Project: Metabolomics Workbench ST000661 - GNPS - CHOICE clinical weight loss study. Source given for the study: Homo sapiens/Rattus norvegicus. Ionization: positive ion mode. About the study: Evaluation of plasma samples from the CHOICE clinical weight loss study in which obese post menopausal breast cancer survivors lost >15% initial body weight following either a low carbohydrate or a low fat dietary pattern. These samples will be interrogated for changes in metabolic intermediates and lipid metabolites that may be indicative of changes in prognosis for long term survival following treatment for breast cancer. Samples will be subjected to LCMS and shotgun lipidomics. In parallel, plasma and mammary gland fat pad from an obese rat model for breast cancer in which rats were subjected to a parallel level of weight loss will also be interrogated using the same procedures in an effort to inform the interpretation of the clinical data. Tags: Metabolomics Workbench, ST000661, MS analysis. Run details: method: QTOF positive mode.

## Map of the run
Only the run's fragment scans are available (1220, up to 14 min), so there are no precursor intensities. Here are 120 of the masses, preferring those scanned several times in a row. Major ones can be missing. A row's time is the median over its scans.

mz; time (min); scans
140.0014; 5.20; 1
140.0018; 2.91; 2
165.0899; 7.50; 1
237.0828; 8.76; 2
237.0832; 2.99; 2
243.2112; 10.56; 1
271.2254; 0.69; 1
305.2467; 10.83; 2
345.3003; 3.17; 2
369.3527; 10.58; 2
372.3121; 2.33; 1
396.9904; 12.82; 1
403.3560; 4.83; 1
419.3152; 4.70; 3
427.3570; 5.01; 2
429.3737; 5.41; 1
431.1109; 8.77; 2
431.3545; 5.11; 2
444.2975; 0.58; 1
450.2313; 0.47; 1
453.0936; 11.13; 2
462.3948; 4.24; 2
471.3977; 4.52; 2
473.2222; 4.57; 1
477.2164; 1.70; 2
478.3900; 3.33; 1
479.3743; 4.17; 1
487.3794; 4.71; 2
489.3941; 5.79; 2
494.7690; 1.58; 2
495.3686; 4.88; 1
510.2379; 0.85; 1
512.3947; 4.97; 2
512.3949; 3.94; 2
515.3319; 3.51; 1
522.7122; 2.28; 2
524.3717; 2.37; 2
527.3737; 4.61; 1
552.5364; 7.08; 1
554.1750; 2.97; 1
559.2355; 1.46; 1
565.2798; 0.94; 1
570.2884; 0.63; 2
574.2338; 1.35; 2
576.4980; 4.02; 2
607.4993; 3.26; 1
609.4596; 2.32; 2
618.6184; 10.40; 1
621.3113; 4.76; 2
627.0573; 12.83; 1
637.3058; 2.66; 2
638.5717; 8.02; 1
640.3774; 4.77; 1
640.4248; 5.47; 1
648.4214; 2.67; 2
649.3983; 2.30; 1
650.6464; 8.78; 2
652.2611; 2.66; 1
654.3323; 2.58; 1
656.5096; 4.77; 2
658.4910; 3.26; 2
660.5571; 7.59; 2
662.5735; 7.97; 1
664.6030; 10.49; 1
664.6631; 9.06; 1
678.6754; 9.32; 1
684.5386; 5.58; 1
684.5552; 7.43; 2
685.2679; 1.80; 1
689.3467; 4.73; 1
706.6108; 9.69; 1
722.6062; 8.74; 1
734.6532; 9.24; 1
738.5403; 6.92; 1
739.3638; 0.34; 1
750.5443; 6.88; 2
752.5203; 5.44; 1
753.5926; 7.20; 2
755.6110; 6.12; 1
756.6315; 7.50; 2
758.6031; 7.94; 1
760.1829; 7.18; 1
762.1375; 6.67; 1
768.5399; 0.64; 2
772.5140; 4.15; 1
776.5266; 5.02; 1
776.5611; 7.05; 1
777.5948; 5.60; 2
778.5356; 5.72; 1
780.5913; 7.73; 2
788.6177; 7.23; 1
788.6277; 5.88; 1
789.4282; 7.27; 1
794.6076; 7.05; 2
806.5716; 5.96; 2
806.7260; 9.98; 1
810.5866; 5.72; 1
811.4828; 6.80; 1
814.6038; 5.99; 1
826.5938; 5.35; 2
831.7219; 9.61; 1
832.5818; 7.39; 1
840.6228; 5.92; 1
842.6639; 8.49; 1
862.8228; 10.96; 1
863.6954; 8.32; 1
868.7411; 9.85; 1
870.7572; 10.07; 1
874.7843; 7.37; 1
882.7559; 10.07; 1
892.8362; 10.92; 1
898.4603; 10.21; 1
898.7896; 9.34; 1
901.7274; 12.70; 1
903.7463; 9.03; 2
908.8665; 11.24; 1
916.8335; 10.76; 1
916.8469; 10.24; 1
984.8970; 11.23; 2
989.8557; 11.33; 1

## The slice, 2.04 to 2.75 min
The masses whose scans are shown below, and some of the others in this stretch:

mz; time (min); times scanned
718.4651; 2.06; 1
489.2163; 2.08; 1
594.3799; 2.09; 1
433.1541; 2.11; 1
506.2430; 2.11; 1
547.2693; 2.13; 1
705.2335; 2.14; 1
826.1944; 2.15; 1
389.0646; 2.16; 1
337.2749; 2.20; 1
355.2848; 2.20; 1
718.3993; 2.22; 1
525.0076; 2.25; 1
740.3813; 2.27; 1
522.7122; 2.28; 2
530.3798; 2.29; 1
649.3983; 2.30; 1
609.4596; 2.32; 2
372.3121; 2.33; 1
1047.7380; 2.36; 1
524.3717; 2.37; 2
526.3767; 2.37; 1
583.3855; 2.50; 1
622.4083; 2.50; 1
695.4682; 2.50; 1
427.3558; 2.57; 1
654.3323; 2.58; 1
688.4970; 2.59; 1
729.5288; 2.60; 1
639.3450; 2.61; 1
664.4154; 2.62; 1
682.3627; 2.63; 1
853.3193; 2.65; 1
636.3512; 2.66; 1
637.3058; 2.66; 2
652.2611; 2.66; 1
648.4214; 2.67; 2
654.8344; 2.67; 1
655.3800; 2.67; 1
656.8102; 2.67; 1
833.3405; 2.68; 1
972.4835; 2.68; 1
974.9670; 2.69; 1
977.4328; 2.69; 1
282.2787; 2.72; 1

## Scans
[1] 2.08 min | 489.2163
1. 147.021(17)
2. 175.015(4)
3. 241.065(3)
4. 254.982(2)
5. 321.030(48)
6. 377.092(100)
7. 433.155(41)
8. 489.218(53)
Ion formula probably C23H39O7P2+. This ion alone may not settle the call.
Peak assignments:
  147.021 = C5H8O3P+
  321.030 = C11H15O7P2+ loss of C12H24
  377.092 = C15H23O7P2+ loss of C8H16
  433.155 = C19H31O7P2+ loss of C4H8
  489.218 = C23H39O7P2+ (precursor)

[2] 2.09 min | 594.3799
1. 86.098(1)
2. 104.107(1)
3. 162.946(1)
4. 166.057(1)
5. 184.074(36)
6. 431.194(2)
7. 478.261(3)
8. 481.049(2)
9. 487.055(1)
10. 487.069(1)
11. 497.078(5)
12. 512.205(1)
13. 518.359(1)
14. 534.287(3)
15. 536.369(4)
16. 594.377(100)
Likely formula C29H56NO9P ([M+H]+, ion C29H57NO9P+).
Peak assignments:
  184.074 = C5H15NO4P+
  536.369 = C27H55NO7P+ loss of C2H2O2
  594.377 = C29H57NO9P+ (precursor)

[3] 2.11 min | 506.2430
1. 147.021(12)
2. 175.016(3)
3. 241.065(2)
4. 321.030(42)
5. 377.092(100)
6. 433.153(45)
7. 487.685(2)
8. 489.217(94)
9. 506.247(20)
Likely formula C23H38O7P2 ([M+NH4]+, ion C23H42NO7P2+).
Ranked candidates for C23H38O7P2 [M+NH4]+:
  CC(C)(C)c1cc(C(C)(C)C)c(OP2OCC3(CO2)COP(=O)(O)OC3)c(C(C)(C)C)c1 (in silico) 0.18
  other 0.82
Peak assignments:
  147.021 = C5H8O3P+
  321.030 = C11H15O7P2+ loss of C12H27N
  377.092 = C15H23O7P2+ loss of C8H19N
  433.153 = C19H31O7P2+ loss of C4H11N
  489.217 = C23H39O7P2+ loss of NH3
  506.247 = C23H42NO7P2+ (precursor)

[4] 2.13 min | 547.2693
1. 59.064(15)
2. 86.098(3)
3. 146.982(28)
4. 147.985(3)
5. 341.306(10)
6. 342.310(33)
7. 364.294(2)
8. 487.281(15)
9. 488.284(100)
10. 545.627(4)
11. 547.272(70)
Ion formula probably C25H45N2O7P2+. This ion alone may not settle the call.

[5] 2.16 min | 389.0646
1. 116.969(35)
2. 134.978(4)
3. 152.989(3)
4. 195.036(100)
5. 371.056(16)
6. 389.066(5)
Possibly a dimer of the ion at 195.036.

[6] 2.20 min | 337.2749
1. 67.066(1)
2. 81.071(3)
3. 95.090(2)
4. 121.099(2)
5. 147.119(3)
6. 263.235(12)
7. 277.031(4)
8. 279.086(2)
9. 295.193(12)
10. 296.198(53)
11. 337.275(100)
Ion formula probably C21H37O3+. Possibly formed in the source.

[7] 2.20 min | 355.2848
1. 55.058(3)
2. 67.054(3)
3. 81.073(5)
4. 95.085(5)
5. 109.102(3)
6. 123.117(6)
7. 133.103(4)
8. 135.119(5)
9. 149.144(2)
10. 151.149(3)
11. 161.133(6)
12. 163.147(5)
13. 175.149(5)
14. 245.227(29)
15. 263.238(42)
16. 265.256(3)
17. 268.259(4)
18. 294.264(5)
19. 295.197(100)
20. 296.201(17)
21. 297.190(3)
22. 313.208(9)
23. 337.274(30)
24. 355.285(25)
The ion is C21H39O4+. This scan alone may not settle the call.

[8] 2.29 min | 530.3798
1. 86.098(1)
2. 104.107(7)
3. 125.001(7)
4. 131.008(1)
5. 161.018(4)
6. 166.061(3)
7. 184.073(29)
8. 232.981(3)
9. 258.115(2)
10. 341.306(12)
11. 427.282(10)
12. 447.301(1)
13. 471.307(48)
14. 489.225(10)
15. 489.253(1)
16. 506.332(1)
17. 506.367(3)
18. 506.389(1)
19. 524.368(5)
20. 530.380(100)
Losses from the precursor: C3H9N to 471.307. By mass alone: 104.107 C5H14NO+.

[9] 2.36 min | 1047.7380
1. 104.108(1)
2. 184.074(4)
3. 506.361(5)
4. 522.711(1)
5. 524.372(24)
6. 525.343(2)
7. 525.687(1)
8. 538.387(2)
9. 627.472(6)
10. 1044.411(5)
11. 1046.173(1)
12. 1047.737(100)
The ion is C52H109N2O14P2+.

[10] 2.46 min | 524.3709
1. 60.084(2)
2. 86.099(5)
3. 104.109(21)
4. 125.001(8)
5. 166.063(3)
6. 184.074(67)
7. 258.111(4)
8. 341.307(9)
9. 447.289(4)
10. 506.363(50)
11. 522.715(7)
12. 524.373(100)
Level 3: LPC 18:0 | C26H54NO7P | [M+H]+. The spectrum gives chain length, not branching or attachment site.
Peak assignments:
  125.001 = C2H6O4P+
  166.063 = C5H13NO3P+
  184.074 = C5H15NO4P+
  258.111 = C8H21NO6P+
  341.307 = C21H41O3+ loss of C5H14NO4P
  447.289 = C23H44O6P+
  506.363 = C26H53NO6P+ loss of H2O
  524.373 = C26H55NO7P+ (precursor)

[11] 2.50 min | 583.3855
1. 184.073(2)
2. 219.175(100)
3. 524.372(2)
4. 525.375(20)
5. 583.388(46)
Ion formula probably C33H51N4O5+.
Ranked candidates for C33H47N3O5 [M+NH4]+:
  CC(C)(C)c1cc(Cn2c(=O)[nH]c(=O)n(Cc3cc(C(C)(C)C)c(O)c(C(C)(C)C)c3)c2=O)cc(C(C)(C)C)c1O 0.46
  other 0.54
Peak assignments:
  219.175 = C15H23O+
  583.388 = C33H51N4O5+ (precursor)

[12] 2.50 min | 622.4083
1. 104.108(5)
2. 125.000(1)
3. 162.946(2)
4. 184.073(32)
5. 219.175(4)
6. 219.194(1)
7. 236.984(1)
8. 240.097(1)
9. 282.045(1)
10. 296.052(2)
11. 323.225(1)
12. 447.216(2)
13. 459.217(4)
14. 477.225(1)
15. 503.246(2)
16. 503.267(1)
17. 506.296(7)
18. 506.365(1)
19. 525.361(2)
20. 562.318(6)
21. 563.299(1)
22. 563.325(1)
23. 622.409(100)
Likely formula C31H60NO9P ([M+H]+, ion C31H61NO9P+).
Peak assignments:
  104.108 = C5H14NO+
  184.073 = C5H15NO4P+
  219.175 = C15H23O+
  622.409 = C31H61NO9P+ (precursor)

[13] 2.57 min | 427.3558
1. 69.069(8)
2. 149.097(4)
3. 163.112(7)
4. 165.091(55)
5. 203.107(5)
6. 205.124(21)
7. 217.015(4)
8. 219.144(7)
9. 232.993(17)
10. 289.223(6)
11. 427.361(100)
By mass alone: 163.112 C11H15O+, 149.097 C10H13O+.

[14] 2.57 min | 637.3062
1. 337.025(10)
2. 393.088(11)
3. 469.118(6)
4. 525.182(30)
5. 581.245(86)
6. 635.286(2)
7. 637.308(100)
Ion formula probably C33H51O8P2+. This ion alone may not settle the call.
Peak assignments:
  393.088 = C15H23O8P2+
  469.118 = C21H27O8P2+ loss of C12H24
  525.182 = C25H35O8P2+ loss of C8H16
  581.245 = C29H43O8P2+ loss of C4H8
  637.308 = C33H51O8P2+ (precursor)

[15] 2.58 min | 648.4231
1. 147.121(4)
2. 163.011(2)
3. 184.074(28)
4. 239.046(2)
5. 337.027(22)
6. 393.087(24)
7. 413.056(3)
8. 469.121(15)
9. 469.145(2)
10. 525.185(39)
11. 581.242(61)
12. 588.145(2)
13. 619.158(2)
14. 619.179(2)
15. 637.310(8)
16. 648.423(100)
Ion formula probably C33H63NO9P+. This scan alone may not settle the call.

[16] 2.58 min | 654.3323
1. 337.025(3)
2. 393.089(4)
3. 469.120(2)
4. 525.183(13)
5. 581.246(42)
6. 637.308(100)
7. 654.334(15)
[M+NH4]+ of C33H50O8P2; best candidate, uncertain: CC(C)(C)c1ccc(OP2(=O)OCC3(CO2)COP(=O)(Oc2ccc(C(C)(C)C)cc2C(C)(C)C)OC3)c(C(C)(C)C)c1.
Ranked candidates for C33H50O8P2 [M+NH4]+:
  CC(C)(C)c1ccc(OP2(=O)OCC3(CO2)COP(=O)(Oc2ccc(C(C)(C)C)cc2C(C)(C)C)OC3)c(C(C)(C)C)c1 0.63
  other 0.37
Peak assignments:
  525.183 = C25H35O8P2+ loss of C8H19N
  581.246 = C29H43O8P2+ loss of C4H11N
  637.308 = C33H51O8P2+ loss of NH3
  654.334 = C33H54NO8P2+ (precursor)

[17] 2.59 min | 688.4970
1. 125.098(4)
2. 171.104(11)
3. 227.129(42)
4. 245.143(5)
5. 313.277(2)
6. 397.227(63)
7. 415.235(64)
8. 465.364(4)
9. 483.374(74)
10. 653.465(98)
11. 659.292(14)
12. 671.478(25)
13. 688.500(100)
Ion formula probably C37H70NO10+.
Peak assignments:
  171.104 = C12H13N+•
  227.129 = C12H19O4+
  415.235 = C21H35O8+
  653.465 = C37H65O9+ loss of H2O + NH3
  671.478 = C37H67O10+ loss of NH3
  688.500 = C37H70NO10+ (precursor)

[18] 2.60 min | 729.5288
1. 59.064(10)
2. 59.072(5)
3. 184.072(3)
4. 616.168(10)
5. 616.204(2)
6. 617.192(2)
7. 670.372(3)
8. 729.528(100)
The ion is C39H73N2O10+. This ion alone may not settle the call.

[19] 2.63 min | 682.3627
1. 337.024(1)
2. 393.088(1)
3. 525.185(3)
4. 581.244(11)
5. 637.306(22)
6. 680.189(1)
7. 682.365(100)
Candidate ion formulas, none certain: C31H56NO15+ 0.23. Losses from the precursor: C2H7N to 637.306.

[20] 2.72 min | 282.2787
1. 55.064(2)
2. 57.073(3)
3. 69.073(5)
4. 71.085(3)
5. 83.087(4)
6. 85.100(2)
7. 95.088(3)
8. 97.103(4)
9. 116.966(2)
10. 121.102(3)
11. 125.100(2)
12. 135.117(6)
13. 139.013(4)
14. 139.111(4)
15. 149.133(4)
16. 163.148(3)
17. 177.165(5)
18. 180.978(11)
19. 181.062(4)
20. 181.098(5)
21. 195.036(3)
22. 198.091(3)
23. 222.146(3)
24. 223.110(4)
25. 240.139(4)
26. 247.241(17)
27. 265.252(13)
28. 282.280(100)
Ion formula probably C18H36NO+.

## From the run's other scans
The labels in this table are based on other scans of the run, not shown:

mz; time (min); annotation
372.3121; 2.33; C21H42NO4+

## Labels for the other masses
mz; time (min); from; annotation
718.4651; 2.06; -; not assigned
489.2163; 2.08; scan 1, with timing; probably [M+H]+ of the molecule that gives 506.2430 (C23H38O7P2)
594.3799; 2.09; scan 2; probably C29H56NO9P [M+H]+
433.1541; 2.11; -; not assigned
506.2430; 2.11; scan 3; probably C23H38O7P2 [M+NH4]+
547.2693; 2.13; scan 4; tentatively C25H45N2O7P2+
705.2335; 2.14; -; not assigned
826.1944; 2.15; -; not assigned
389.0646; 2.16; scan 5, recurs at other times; not assigned (perhaps background, or a peak's tail)
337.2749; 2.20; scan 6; tentatively C21H37O3+
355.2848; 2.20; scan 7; probably C21H39O4+
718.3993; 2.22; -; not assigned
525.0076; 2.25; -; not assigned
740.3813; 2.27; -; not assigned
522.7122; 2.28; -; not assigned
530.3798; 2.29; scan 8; not assigned
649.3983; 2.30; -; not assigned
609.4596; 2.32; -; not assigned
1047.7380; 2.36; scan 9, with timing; probably [2M+H]+ of the molecule that gives 524.3717 (LPC 18:0)
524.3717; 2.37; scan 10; LPC 18:0, C26H54NO7P [M+H]+
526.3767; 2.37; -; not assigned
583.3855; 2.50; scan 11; tentatively C33H51N4O5+
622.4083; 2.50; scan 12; probably C31H60NO9P [M+H]+
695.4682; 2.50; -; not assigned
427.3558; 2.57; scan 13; not assigned
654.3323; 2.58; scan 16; tentatively CC(C)(C)c1ccc(OP2(=O)OCC3(CO2)COP(=O)(Oc2ccc(C(C)(C)C)cc2C(C)(C)C)OC3)c(C(C)(C)C)c1, C33H50O8P2 [M+NH4]+, usually a lab contaminant
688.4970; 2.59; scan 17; tentatively C37H70NO10+
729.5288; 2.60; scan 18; probably C39H73N2O10+
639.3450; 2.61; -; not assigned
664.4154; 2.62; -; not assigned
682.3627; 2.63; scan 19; not assigned
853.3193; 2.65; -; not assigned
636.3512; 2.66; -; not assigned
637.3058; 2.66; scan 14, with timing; probably [M+H]+ of the molecule that gives 654.3323 (C33H50O8P2), usually a lab contaminant
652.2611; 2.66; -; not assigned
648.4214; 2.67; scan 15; tentatively C33H63NO9P+
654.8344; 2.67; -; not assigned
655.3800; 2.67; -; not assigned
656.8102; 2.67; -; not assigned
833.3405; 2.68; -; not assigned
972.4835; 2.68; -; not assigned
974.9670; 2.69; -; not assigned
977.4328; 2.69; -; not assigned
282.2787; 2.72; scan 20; tentatively C18H36NO+

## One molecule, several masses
- At 2.11 min, 2 masses probably come from one molecule, C23H38O7P2: 506.2430 [M+NH4]+ and 489.2163 [M+H]+.
- At 2.37 min, 2 masses probably come from one molecule, LPC 18:0 (C26H54NO7P): 524.3717 [M+H]+ and 1047.7380 [2M+H]+.
- At 2.58 min, 2 masses probably come from one molecule, tentatively CC(C)(C)c1ccc(OP2(=O)OCC3(CO2)COP(=O)(Oc2ccc(C(C)(C)C)cc2C(C)(C)C)OC3)c(C(C)(C)C)c1 (C33H50O8P2), usually a lab contaminant: 654.3323 [M+NH4]+ and 637.3058 [M+H]+.